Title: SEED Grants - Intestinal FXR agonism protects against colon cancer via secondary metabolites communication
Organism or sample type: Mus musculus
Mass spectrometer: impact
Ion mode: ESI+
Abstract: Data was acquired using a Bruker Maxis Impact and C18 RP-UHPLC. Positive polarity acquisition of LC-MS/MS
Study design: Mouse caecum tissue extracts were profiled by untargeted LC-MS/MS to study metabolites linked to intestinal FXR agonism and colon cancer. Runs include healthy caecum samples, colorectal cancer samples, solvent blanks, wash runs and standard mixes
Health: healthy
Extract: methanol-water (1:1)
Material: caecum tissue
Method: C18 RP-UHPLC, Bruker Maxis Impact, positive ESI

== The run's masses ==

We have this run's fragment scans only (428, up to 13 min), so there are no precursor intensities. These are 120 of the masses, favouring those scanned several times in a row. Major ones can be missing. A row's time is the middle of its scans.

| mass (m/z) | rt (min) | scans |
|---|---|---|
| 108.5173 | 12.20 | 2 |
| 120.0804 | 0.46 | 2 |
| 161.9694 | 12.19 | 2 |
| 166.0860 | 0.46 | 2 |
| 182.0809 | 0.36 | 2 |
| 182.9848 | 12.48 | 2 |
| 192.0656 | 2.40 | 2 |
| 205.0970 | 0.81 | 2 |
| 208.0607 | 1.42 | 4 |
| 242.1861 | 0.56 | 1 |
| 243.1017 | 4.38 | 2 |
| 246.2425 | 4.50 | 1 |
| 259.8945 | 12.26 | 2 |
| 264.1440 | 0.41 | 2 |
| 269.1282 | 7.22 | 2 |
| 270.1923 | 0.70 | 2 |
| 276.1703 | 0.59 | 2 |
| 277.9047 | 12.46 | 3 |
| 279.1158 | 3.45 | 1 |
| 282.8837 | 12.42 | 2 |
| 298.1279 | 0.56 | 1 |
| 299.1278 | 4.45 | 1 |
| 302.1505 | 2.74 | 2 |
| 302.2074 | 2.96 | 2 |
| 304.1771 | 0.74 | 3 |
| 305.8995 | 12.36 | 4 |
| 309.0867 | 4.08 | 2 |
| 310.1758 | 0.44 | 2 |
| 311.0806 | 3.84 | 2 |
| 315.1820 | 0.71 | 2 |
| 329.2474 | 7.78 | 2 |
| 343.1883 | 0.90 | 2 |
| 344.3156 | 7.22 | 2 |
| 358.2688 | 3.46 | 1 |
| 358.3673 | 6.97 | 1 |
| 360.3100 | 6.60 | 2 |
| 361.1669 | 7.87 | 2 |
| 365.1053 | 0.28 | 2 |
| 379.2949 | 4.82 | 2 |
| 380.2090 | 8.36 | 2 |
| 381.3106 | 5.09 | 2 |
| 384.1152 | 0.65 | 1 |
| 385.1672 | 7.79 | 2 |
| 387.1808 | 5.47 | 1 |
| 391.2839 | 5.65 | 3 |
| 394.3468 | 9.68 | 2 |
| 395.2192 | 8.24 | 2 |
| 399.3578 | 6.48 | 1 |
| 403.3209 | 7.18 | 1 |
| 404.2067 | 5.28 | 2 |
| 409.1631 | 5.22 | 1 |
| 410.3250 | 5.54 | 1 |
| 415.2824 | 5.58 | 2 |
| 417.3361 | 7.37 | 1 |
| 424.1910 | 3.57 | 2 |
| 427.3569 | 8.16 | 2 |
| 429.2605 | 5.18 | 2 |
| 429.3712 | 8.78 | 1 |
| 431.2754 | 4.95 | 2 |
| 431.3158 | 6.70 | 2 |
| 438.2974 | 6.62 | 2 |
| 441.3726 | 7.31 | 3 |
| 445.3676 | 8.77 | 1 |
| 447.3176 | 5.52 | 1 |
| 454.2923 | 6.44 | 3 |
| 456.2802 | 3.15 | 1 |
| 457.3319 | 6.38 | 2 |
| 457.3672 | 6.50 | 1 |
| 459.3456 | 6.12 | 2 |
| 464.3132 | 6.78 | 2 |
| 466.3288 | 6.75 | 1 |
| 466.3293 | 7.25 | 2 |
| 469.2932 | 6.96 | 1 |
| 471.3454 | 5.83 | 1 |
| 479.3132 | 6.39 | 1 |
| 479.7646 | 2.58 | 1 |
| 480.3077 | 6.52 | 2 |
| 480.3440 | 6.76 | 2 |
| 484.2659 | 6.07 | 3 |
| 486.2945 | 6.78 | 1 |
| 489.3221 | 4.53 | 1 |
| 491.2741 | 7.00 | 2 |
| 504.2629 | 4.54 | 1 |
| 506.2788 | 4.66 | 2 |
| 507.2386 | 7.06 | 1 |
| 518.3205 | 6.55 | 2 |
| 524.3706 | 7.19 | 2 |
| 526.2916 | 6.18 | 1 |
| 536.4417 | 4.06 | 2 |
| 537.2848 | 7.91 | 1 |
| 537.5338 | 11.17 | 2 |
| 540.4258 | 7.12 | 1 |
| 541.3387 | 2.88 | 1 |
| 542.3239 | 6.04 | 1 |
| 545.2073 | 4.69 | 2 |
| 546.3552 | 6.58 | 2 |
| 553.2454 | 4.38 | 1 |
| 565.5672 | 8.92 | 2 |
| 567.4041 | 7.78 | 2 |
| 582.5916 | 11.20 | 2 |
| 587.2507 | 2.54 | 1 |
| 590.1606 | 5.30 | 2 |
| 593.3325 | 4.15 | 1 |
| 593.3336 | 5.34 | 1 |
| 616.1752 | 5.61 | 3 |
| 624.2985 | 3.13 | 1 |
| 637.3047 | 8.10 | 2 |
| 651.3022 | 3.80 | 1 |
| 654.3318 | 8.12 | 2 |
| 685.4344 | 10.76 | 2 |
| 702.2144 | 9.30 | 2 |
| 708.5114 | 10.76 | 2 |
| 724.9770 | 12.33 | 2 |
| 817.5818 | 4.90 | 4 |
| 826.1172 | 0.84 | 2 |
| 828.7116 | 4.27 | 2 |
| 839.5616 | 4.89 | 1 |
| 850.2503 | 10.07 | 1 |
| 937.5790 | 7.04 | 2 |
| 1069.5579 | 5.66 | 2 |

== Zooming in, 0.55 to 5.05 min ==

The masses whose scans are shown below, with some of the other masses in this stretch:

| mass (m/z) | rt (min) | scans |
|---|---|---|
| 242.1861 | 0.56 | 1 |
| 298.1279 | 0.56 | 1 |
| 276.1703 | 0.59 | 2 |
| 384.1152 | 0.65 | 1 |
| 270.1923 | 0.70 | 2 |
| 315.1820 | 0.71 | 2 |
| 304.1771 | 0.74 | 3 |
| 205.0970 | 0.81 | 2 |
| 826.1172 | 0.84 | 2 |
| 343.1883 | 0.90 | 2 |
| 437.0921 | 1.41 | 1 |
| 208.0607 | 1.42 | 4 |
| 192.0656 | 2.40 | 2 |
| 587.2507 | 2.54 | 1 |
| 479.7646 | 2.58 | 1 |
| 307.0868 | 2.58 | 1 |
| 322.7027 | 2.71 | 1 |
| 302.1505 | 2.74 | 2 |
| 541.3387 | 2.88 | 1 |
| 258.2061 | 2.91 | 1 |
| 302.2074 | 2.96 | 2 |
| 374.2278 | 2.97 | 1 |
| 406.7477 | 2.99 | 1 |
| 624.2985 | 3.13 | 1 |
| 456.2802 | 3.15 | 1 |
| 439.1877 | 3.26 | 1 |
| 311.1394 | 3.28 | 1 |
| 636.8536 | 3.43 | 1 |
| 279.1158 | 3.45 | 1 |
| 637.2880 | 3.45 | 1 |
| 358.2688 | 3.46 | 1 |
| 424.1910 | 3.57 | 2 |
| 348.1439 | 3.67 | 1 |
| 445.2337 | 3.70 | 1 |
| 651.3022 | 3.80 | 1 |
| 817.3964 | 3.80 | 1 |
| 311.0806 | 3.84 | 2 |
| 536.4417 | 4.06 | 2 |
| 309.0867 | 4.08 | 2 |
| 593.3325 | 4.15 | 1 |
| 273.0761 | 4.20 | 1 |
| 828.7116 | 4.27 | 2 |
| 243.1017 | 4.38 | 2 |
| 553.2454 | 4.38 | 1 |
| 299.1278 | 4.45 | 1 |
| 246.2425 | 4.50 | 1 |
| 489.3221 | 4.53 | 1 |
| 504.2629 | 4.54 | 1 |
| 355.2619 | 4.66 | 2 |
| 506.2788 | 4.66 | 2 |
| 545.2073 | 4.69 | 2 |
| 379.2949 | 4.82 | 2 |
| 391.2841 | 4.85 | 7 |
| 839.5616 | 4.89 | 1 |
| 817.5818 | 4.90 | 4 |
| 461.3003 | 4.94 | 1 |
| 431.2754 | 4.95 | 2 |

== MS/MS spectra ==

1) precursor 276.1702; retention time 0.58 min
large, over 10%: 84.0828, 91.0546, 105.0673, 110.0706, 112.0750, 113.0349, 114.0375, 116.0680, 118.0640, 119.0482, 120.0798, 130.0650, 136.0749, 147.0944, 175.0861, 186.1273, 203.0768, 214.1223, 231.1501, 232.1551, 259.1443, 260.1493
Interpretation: Composition C15H22N3O2+; not identified further. (p = 1.00). Likely class: Carboxylic acids and derivatives.
Structure candidates for C15H21N3O2 [M+H]+, most likely first: 3-(4-aminobutyl)-6-benzylpiperazine-2,5-dione, NCCCCC1NC(=O)C(Cc2ccccc2)NC1=O: 0.41 | something else: 0.59
Peak formulas, by exact mass: 91.0546 C7H7+ | 110.0706 C5H8N3+ | 112.0750 C6H10NO+ | 113.0349 C4H5N2O2+ | 118.0640 C8H8N+ | 119.0482 C8H7O+ | 120.0798 C8H10N+ | 130.0650 C9H8N+ | 136.0749 C8H10NO+ | 175.0861 C10H11N2O+ | 186.1273 C13H16N+ loss of C2H6N2O2 | 214.1223 C14H16NO+ loss of CH6N2O | 259.1443 C15H19N2O2+ loss of NH3

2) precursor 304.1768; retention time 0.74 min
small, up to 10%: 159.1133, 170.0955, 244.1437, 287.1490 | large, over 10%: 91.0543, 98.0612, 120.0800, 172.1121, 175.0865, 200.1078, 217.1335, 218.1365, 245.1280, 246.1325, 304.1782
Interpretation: [M+H]+ of C15H21N5O2; probably N=C(N)NCCCC1NC(=O)C(Cc2ccccc2)NC1=O or a near isomer. (p = 0.73). Likely class: Carboxylic acids and derivatives.
Peak formulas, by exact mass: 91.0543 C7H7+ | 120.0800 C8H10N+ | 159.1133 C7H15N2O2+ | 170.0955 C12H12N+ | 172.1121 C12H14N+ | 175.0865 C10H11N2O+ | 217.1335 C13H17N2O+ loss of C2H5N3O | 244.1437 C14H18N3O+ loss of CH4N2O | 245.1280 C14H17N2O2+ loss of CH5N3 | 287.1490 C15H19N4O2+ loss of NH3 | 304.1782 precursor

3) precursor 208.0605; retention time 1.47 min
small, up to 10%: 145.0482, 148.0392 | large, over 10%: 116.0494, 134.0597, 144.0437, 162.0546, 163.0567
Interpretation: C10H10NO4+; most likely C10H9NO4 as [M+H]+. No structure assigned. (p = 1.00). Likely class: Indoles and derivatives.
Structure candidates for C10H9NO4 [M+H]+, most likely first: 2-(7-hydroxy-2-oxo-1,3-dihydroindol-3-yl)acetic acid, O=C(O)CC1C(=O)Nc2c(O)cccc21: 0.14 | 2-(6-hydroxy-2-oxo-1,3-dihydroindol-3-yl)acetic acid, O=C(O)CC1C(=O)Nc2cc(O)ccc21: 0.05 | 2-(5-hydroxy-2-oxo-1,3-dihydroindol-3-yl)acetic acid, O=C(O)CC1C(=O)Nc2ccc(O)cc21 (in silico): 0.03 | something else: 0.78
Peak formulas, by exact mass: 116.0494 C8H6N+ loss of C2H4O4 | 134.0597 C8H8NO+ loss of C2H2O3 | 144.0437 C9H6NO+ loss of CH2O2 + H2O | 148.0392 C8H6NO2+ loss of C2H4O2 | 162.0546 C9H8NO2+ loss of CH2O2

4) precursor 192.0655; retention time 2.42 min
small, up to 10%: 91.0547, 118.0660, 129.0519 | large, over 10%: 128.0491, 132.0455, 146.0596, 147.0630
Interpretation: Putatively (2-oxo-2,3-dihydro-1H-indol-3-yl)acetic acid (C10H9NO3, [M+H]+): O=C(O)CC1C(O)=Nc2ccccc21 Ambiguous: 2-oxo-1,2,3,4-tetrahydroquinoline-4-carboxylic acid (O=C1CC(C(=O)O)c2ccccc2N1) fits too. Belongs to Organoheterocyclic compounds > Indoles and derivatives.
Peak formulas, by exact mass: 91.0547 C7H7+ | 128.0491 C9H6N+ loss of CH2O2 + H2O | 146.0596 C9H8NO+ loss of CH2O2

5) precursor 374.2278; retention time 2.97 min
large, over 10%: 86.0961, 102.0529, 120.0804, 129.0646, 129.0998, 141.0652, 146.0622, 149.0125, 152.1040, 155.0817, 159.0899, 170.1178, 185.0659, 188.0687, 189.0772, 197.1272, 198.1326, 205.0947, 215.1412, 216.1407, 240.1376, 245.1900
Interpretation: Ion formula probably C17H32N3O6+. (p = 0.54).
Structure candidates for C17H31N3O6 [M+H]+, most likely first: Glu-Ile-Leu, CCC(C)C(NC(=O)C(N)CCC(=O)O)C(=O)NC(CC(C)C)C(=O)O: 0.10 | Leu-Glu-Leu, CC(C)CC(N)C(=O)NC(CCC(=O)O)C(=O)NC(CC(C)C)C(=O)O: 0.05 | Glu-Leu-Ile, CCC(C)C(NC(=O)C(CC(C)C)NC(=O)C(N)CCC(=O)O)C(=O)O: 0.03 | something else: 0.82
Peak formulas, by exact mass: 86.0961 C5H12N+ | 120.0804 C8H10N+ | 141.0652 C6H9N2O2+ | 155.0817 C7H11N2O2+ | 170.1178 C9H16NO2+ | 189.0772 C11H11NO2+• | 197.1272 C10H17N2O2+ | 240.1376 C16H18NO+

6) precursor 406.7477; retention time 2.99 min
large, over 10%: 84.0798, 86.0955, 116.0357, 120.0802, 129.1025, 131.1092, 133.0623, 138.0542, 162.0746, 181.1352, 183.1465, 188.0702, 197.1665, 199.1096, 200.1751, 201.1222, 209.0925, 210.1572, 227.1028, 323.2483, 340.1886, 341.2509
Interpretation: By mass alone: 129.1025 C6H13N2O+, 120.0802 C8H10N+. Often a marker: 120.0802 (phenylalanine immonium); isomers are possible. Formula: undetermined. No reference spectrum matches.

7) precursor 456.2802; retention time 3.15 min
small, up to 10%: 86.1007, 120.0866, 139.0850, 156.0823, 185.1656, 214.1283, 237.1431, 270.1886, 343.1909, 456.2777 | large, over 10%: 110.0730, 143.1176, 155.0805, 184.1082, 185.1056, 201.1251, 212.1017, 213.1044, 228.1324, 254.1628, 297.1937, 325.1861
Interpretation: Ion formula probably C21H38N5O6+. This scan alone may not settle the call. (p = 0.75).
Peak formulas, by exact mass: 143.1176 C7H15N2O+ | 155.0805 C7H11N2O2+ | 184.1082 C8H14N3O2+ | 201.1251 C12H15N3+• | 212.1017 C9H14N3O3+ | 254.1628 C13H22N2O3+• | 297.1937 C16H27NO4+• | 325.1861 C15H25N4O4+ | 456.2777 precursor

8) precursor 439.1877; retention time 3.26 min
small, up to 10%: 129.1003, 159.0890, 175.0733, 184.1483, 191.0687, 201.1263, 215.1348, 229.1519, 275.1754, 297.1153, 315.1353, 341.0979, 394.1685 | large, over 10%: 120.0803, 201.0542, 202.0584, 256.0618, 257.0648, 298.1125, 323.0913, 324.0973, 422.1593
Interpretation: Composition C24H27N2O6+; not identified further. (p = 0.94).
Peak formulas, by exact mass: 120.0803 C8H10N+ | 201.0542 C12H9O3+ | 201.1263 C14H17O+ | 275.1754 C16H23N2O2+ | 323.0913 C19H15O5+ | 422.1593 C24H24NO6+ loss of NH3

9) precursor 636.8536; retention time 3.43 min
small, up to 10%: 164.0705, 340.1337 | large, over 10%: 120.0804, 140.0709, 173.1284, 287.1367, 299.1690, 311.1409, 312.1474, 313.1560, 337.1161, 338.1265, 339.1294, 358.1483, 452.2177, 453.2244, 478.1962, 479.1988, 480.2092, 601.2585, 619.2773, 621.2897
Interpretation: By mass alone: 173.1284 C8H17N2O2+, 120.0804 C8H10N+. Formula: undetermined. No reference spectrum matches.

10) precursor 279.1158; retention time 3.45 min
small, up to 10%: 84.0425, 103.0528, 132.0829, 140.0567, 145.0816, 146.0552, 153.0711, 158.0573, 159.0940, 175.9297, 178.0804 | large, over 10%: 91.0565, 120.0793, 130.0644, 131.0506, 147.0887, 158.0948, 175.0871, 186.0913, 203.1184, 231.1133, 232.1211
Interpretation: C14H19N2O2S+; most likely C14H18N2O2S as [M+H]+. No structure assigned. (p = 0.94). Likely class: Carboxylic acids and derivatives.
Structure candidates for C14H18N2O2S [M+H]+, most likely first: 3-benzyl-6-(2-methylsulfanylethyl)piperazine-2,5-dione, CSCCC1NC(=O)C(Cc2ccccc2)NC1=O (in silico): 0.21 | something else: 0.79
Peak formulas, by exact mass: 91.0565 C4H11S+ | 130.0644 C9H8N+ | 159.0940 C7H15N2S+ | 175.0871 C10H11N2O+ | 186.0913 C12H12NO+ loss of C2H7NOS | 203.1184 C12H15N2O+ loss of C2H4OS | 231.1133 C13H15N2O2+ loss of CH4S | 232.1211 C13H16N2O2+•

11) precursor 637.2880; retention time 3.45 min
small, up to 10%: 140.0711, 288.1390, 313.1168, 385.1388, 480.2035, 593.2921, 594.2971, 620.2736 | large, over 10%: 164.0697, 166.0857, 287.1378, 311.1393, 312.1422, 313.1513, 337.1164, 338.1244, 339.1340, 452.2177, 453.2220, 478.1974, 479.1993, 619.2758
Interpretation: C33H41N4O9+; most likely C33H40N4O9 as [M+H]+. No structure assigned. (p = 0.93).
Structure candidates for C33H40N4O9 [M+H]+, most likely first: CC1=C(CCC(=O)O)C(=Cc2[nH]c(CC3NC(=O)C(C(O)CO)=C3C)c(C)c2CCC(=O)O)N=C1C=C1NC(=O)C(C)=C1CCO (in silico): 0.06 | Cc1c(C=O)[nH]c(Cc2[nH]c3c(c2C)C(=O)C(C(=O)O)C3c2[nH]c(CC3NC(=O)C(CO)C3C)c(C)c2CCC(=O)O)c1CCO (in silico): 0.04 | something else: 0.90
Peak formulas, by exact mass: 140.0711 C7H10NO2+ | 164.0697 C9H10NO2+ | 166.0857 C9H12NO2+ | 287.1378 C16H19N2O3+ | 311.1393 C18H19N2O3+ | 313.1168 C17H17N2O4+ | 313.1513 C15H23NO6+• | 338.1244 C19H18N2O4+• | 339.1340 C19H19N2O4+ | 385.1388 C20H21N2O6+ | 452.2177 C25H30N3O5+ | 478.1974 C26H28N3O6+ | 619.2758 C33H39N4O8+ loss of H2O

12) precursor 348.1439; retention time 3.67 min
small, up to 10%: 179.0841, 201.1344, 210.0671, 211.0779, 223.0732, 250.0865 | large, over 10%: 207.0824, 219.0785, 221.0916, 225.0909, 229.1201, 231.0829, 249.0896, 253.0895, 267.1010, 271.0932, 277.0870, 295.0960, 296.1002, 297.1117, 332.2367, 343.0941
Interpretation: Composition C18H22NO6+; not identified further. (p = 0.98).
Peak formulas, by exact mass: 225.0909 C15H13O2+ | 249.0896 C17H13O2+ | 250.0865 C16H12NO2+ | 267.1010 C17H15O3+ | 295.0960 C18H15O4+ loss of 2 H2O + NH3

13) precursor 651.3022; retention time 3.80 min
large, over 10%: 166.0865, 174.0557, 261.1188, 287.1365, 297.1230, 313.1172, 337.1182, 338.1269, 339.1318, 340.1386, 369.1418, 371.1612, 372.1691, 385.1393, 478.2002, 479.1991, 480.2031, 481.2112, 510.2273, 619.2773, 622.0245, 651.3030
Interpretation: C34H43N4O9+; most likely C34H42N4O9 as [M+H]+. No structure assigned. (p = 0.86). Likely class: Tetrapyrroles and derivatives.
Structure candidates for C34H42N4O9 [M+H]+, most likely first: COC(=O)C1C(=O)c2c([nH]c(CC3NC(=O)C(C)=C3CCO)c2C)C1c1[nH]c(CC2NC(=O)C(CCO)=C2C)c(C)c1CCC(=O)O (in silico): 0.17 | something else: 0.83
Peak formulas, by exact mass: 166.0865 C9H12NO2+ | 261.1188 C9H17N4O5+ | 287.1365 C13H21NO6+• | 297.1230 C17H17N2O3+ | 313.1172 C17H17N2O4+ | 337.1182 C19H17N2O4+ | 340.1386 C16H22NO7+ | 369.1418 C17H23NO8+• | 371.1612 C23H21N3O2+• | 372.1691 C23H22N3O2+ | 385.1393 C20H21N2O6+ | 478.2002 C31H28NO4+ | 510.2273 C32H32NO5+ | 651.3030 precursor

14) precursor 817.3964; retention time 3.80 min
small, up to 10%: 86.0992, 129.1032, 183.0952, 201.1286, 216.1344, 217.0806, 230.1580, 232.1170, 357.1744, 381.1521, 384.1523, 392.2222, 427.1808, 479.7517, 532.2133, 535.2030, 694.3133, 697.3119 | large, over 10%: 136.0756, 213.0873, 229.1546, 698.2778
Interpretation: By mass alone: 136.0756 C8H10NO+. Formula: undetermined. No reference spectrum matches.

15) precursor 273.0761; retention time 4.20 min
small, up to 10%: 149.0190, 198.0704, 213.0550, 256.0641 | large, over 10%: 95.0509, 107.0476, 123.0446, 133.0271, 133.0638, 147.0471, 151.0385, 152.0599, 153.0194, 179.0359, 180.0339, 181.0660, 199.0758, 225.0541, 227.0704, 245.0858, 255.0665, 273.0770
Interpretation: Composition C15H13O5+; not identified further. (p = 0.95).
Peak formulas, by exact mass: 123.0446 C7H7O2+ | 133.0638 C9H9O+ | 151.0385 C8H7O3+ | 199.0758 C13H11O2+ loss of C2H2O3 | 213.0550 C13H9O3+ loss of C2H4O2 | 225.0541 C14H9O3+ loss of CH4O2 | 227.0704 C14H11O3+ loss of CH2O2 | 273.0770 precursor

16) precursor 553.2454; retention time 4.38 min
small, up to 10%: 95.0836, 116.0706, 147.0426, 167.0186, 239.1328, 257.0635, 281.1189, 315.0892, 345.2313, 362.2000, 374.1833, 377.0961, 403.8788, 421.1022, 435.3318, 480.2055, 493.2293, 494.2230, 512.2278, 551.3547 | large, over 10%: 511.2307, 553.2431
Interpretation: By mass alone: 116.0706 C5H10NO2+. Formula: undetermined. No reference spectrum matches.

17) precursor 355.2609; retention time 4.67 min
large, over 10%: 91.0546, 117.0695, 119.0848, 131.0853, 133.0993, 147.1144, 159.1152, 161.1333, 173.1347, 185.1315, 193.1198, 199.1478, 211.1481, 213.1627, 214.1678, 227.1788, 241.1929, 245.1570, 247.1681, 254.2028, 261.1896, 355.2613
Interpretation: Ion formula probably C22H36NaO2+. This scan alone may not settle the call. (p = 0.83).
Peak formulas, by exact mass: 91.0546 C7H7+ | 117.0695 C9H9+ | 119.0848 C9H11+ | 131.0853 C10H11+ | 185.1315 C14H17+ | 193.1198 C10H18NaO2+ | 199.1478 C15H19+ | 213.1627 C16H21+ | 227.1788 C17H23+ | 247.1681 C16H23O2+ | 254.2028 C19H26+• | 355.2613 precursor

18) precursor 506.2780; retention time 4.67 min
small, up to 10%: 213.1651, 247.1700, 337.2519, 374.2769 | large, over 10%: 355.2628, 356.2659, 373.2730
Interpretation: Composition C24H44NO8S+; not identified further. This scan alone may not settle the call.

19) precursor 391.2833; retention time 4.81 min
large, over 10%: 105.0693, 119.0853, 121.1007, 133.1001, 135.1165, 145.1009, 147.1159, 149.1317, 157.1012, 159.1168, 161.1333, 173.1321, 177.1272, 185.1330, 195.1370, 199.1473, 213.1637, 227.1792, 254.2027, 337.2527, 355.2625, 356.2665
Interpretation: C24H39O4+; most likely C24H38O4 as [M+H]+. No structure assigned. (p = 0.81). Likely class: Steroids and steroid derivatives.
Structure candidates, most likely first: CC(CCC(=O)O)C1CCC2C3CC(=O)C4CC(O)CCC4(C)C3CCC12C as [M+H]+: 0.16 | 3beta,7beta-Dihydroxychol-5-en-24-oic Acid, CC(CCC(=O)O)C1CCC2C3C(O)C=C4CC(O)CCC4(C)C3CCC12C as [M+H]+: 0.06 | Muricholic acid, CC(CCC(=O)O)C1CCC2C3C(O)C(O)C4CC(O)CCC4(C)C3CCC12C as [M+H-H2O]+: 0.04 | 12alpha-hydroxy-3-oxo-5beta-cholan-24-oate, CC(CCC(=O)O)C1CCC2C3CCC4CC(=O)CCC4(C)C3CC(O)C12C as [M+H]+: 0.04 | something else: 0.70
Peak formulas, by exact mass: 105.0693 C8H9+ | 119.0853 C9H11+ | 121.1007 C9H13+ | 133.1001 C10H13+ | 135.1165 C10H15+ | 145.1009 C11H13+ | 147.1159 C11H15+ | 149.1317 C11H17+ | 157.1012 C12H13+ | 159.1168 C12H15+ | 173.1321 C13H17+ | 177.1272 C12H17O+ | 185.1330 C14H17+ | 195.1370 C12H19O2+ | 199.1473 C15H19+ | 213.1637 C16H21+ | 227.1792 C17H23+ | 254.2027 C19H26+• | 337.2527 C24H33O+ loss of 3 H2O | 355.2625 C24H35O2+ loss of 2 H2O

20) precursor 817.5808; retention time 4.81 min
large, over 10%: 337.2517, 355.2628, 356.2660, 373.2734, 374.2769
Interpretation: Composition C48H81O10+; not identified further. (p = 1.00). Likely class: Steroids and steroid derivatives.
Peak formulas, by exact mass: 337.2517 C24H33O+ | 355.2628 C24H35O2+ | 373.2734 C24H37O3+

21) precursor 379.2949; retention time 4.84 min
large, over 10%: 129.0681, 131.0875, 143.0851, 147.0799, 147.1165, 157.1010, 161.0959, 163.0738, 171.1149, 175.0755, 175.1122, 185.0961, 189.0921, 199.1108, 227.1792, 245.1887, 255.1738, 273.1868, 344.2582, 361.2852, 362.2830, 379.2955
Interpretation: Ion formula probably C22H39N2O3+. (p = 0.54).
Peak formulas, by exact mass: 143.0851 C11H11+ | 147.0799 C10H11O+ | 147.1165 C11H15+ | 157.1010 C12H13+ | 161.0959 C11H13O+ | 175.0755 C11H11O2+ | 175.1122 C12H15O+ | 185.0961 C13H13O+ | 199.1108 C14H15O+ | 245.1887 C17H25O+ | 344.2582 C22H34NO2+ loss of H2O + NH3 | 361.2852 C22H37N2O2+ loss of H2O | 379.2955 precursor

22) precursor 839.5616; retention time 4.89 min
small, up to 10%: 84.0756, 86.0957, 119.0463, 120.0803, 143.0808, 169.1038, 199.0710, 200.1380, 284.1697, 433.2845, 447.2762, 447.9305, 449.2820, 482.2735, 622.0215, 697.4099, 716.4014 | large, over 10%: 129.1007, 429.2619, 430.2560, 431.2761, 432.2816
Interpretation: By mass alone: 143.0808 C6H11N2O2+. Formula: undetermined. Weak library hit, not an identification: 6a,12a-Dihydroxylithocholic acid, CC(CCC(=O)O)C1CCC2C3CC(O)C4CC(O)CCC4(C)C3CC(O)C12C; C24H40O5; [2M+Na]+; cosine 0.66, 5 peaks.

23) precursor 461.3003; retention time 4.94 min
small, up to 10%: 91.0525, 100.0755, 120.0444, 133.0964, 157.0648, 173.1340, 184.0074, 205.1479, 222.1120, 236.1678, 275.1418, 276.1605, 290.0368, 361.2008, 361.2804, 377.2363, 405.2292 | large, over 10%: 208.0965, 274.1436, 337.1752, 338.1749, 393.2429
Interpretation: Ion formula probably C26H41N2O5+. (p = 0.77).
Peak formulas, by exact mass: 100.0755 C5H10NO+ | 120.0444 C7H6NO+ | 133.0964 C5H13N2O2+ | 157.0648 C11H9O+ | 208.0965 C11H14NO3+ | 222.1120 C12H16NO3+ | 274.1436 C16H20NO3+ | 337.1752 C17H25N2O5+ | 361.2008 C21H29O5+

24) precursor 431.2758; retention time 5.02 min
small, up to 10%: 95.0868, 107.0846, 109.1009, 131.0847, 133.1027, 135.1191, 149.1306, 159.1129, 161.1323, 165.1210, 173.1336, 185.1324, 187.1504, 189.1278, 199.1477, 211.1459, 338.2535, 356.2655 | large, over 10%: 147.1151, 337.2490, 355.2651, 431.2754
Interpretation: Composition C24H40NaO5+; not identified further. (p = 0.98).
Peak formulas, by exact mass: 107.0846 C8H11+ | 109.1009 C8H13+ | 131.0847 C10H11+ | 161.1323 C12H17+ | 185.1324 C14H17+ | 189.1278 C13H17O+ | 199.1477 C15H19+ | 337.2490 C22H34NaO+ loss of C2H6O4 | 431.2754 precursor

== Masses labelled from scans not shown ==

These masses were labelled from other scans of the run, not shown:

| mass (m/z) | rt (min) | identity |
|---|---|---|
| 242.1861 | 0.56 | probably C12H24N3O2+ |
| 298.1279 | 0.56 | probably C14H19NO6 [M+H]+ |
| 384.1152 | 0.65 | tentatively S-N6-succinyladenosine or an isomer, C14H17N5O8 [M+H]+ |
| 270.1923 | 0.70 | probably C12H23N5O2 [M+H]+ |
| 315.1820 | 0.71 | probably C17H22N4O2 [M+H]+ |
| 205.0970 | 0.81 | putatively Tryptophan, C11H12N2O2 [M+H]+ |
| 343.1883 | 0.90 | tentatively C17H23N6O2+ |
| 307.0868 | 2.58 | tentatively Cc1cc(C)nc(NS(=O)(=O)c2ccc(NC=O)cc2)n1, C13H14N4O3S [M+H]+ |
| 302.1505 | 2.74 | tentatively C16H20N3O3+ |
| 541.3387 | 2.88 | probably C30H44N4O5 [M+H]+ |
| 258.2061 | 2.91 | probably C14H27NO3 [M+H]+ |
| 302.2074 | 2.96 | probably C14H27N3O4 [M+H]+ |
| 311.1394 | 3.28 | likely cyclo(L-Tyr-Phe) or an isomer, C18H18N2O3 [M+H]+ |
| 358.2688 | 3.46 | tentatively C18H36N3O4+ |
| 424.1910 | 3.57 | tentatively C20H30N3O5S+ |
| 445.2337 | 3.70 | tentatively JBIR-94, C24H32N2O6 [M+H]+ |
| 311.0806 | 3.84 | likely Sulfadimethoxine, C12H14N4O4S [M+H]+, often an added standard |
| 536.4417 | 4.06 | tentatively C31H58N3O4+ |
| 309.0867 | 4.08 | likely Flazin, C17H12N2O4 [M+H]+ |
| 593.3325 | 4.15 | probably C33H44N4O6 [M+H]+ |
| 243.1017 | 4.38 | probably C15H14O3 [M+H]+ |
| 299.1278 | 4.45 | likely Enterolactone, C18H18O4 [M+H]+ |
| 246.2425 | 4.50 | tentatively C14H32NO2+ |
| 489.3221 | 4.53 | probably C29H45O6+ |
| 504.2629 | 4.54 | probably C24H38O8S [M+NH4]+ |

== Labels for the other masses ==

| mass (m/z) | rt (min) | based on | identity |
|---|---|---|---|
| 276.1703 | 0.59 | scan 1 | C15H22N3O2+ |
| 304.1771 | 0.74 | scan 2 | likely N=C(N)NCCCC1NC(=O)C(Cc2ccccc2)NC1=O or an isomer, C15H21N5O2 [M+H]+ |
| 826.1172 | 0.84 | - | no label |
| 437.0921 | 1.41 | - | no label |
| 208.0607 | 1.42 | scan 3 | probably C10H9NO4 [M+H]+ |
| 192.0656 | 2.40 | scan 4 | putatively (2-oxo-2,3-dihydro-1H-indol-3-yl)acetic acid or an isomer, C10H9NO3 [M+H]+ |
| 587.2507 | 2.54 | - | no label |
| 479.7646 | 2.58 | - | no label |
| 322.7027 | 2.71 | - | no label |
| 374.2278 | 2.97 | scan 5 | tentatively C17H32N3O6+ |
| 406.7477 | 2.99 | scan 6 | no label |
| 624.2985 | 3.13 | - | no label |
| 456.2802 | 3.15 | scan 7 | tentatively C21H38N5O6+ |
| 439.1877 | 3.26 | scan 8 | C24H27N2O6+ |
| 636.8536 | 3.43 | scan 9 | no label |
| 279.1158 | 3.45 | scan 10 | probably C14H18N2O2S [M+H]+ |
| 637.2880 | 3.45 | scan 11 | probably C33H40N4O9 [M+H]+ |
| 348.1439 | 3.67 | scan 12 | C18H22NO6+ |
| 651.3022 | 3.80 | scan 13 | probably C34H42N4O9 [M+H]+ |
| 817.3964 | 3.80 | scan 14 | no label |
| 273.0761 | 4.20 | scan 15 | C15H13O5+ |
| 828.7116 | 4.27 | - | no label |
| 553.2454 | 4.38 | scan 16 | no label |
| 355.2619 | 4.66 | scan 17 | tentatively C22H36NaO2+ |
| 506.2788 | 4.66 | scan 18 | probably C24H44NO8S+ |
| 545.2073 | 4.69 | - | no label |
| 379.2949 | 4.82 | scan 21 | tentatively C22H39N2O3+ |
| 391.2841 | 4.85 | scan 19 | probably C24H38O4 [M+H]+ |
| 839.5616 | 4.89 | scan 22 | no label |
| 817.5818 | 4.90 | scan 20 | C48H81O10+ |
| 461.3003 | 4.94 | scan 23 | tentatively C26H41N2O5+ |
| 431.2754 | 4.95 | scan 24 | C24H40NaO5+ |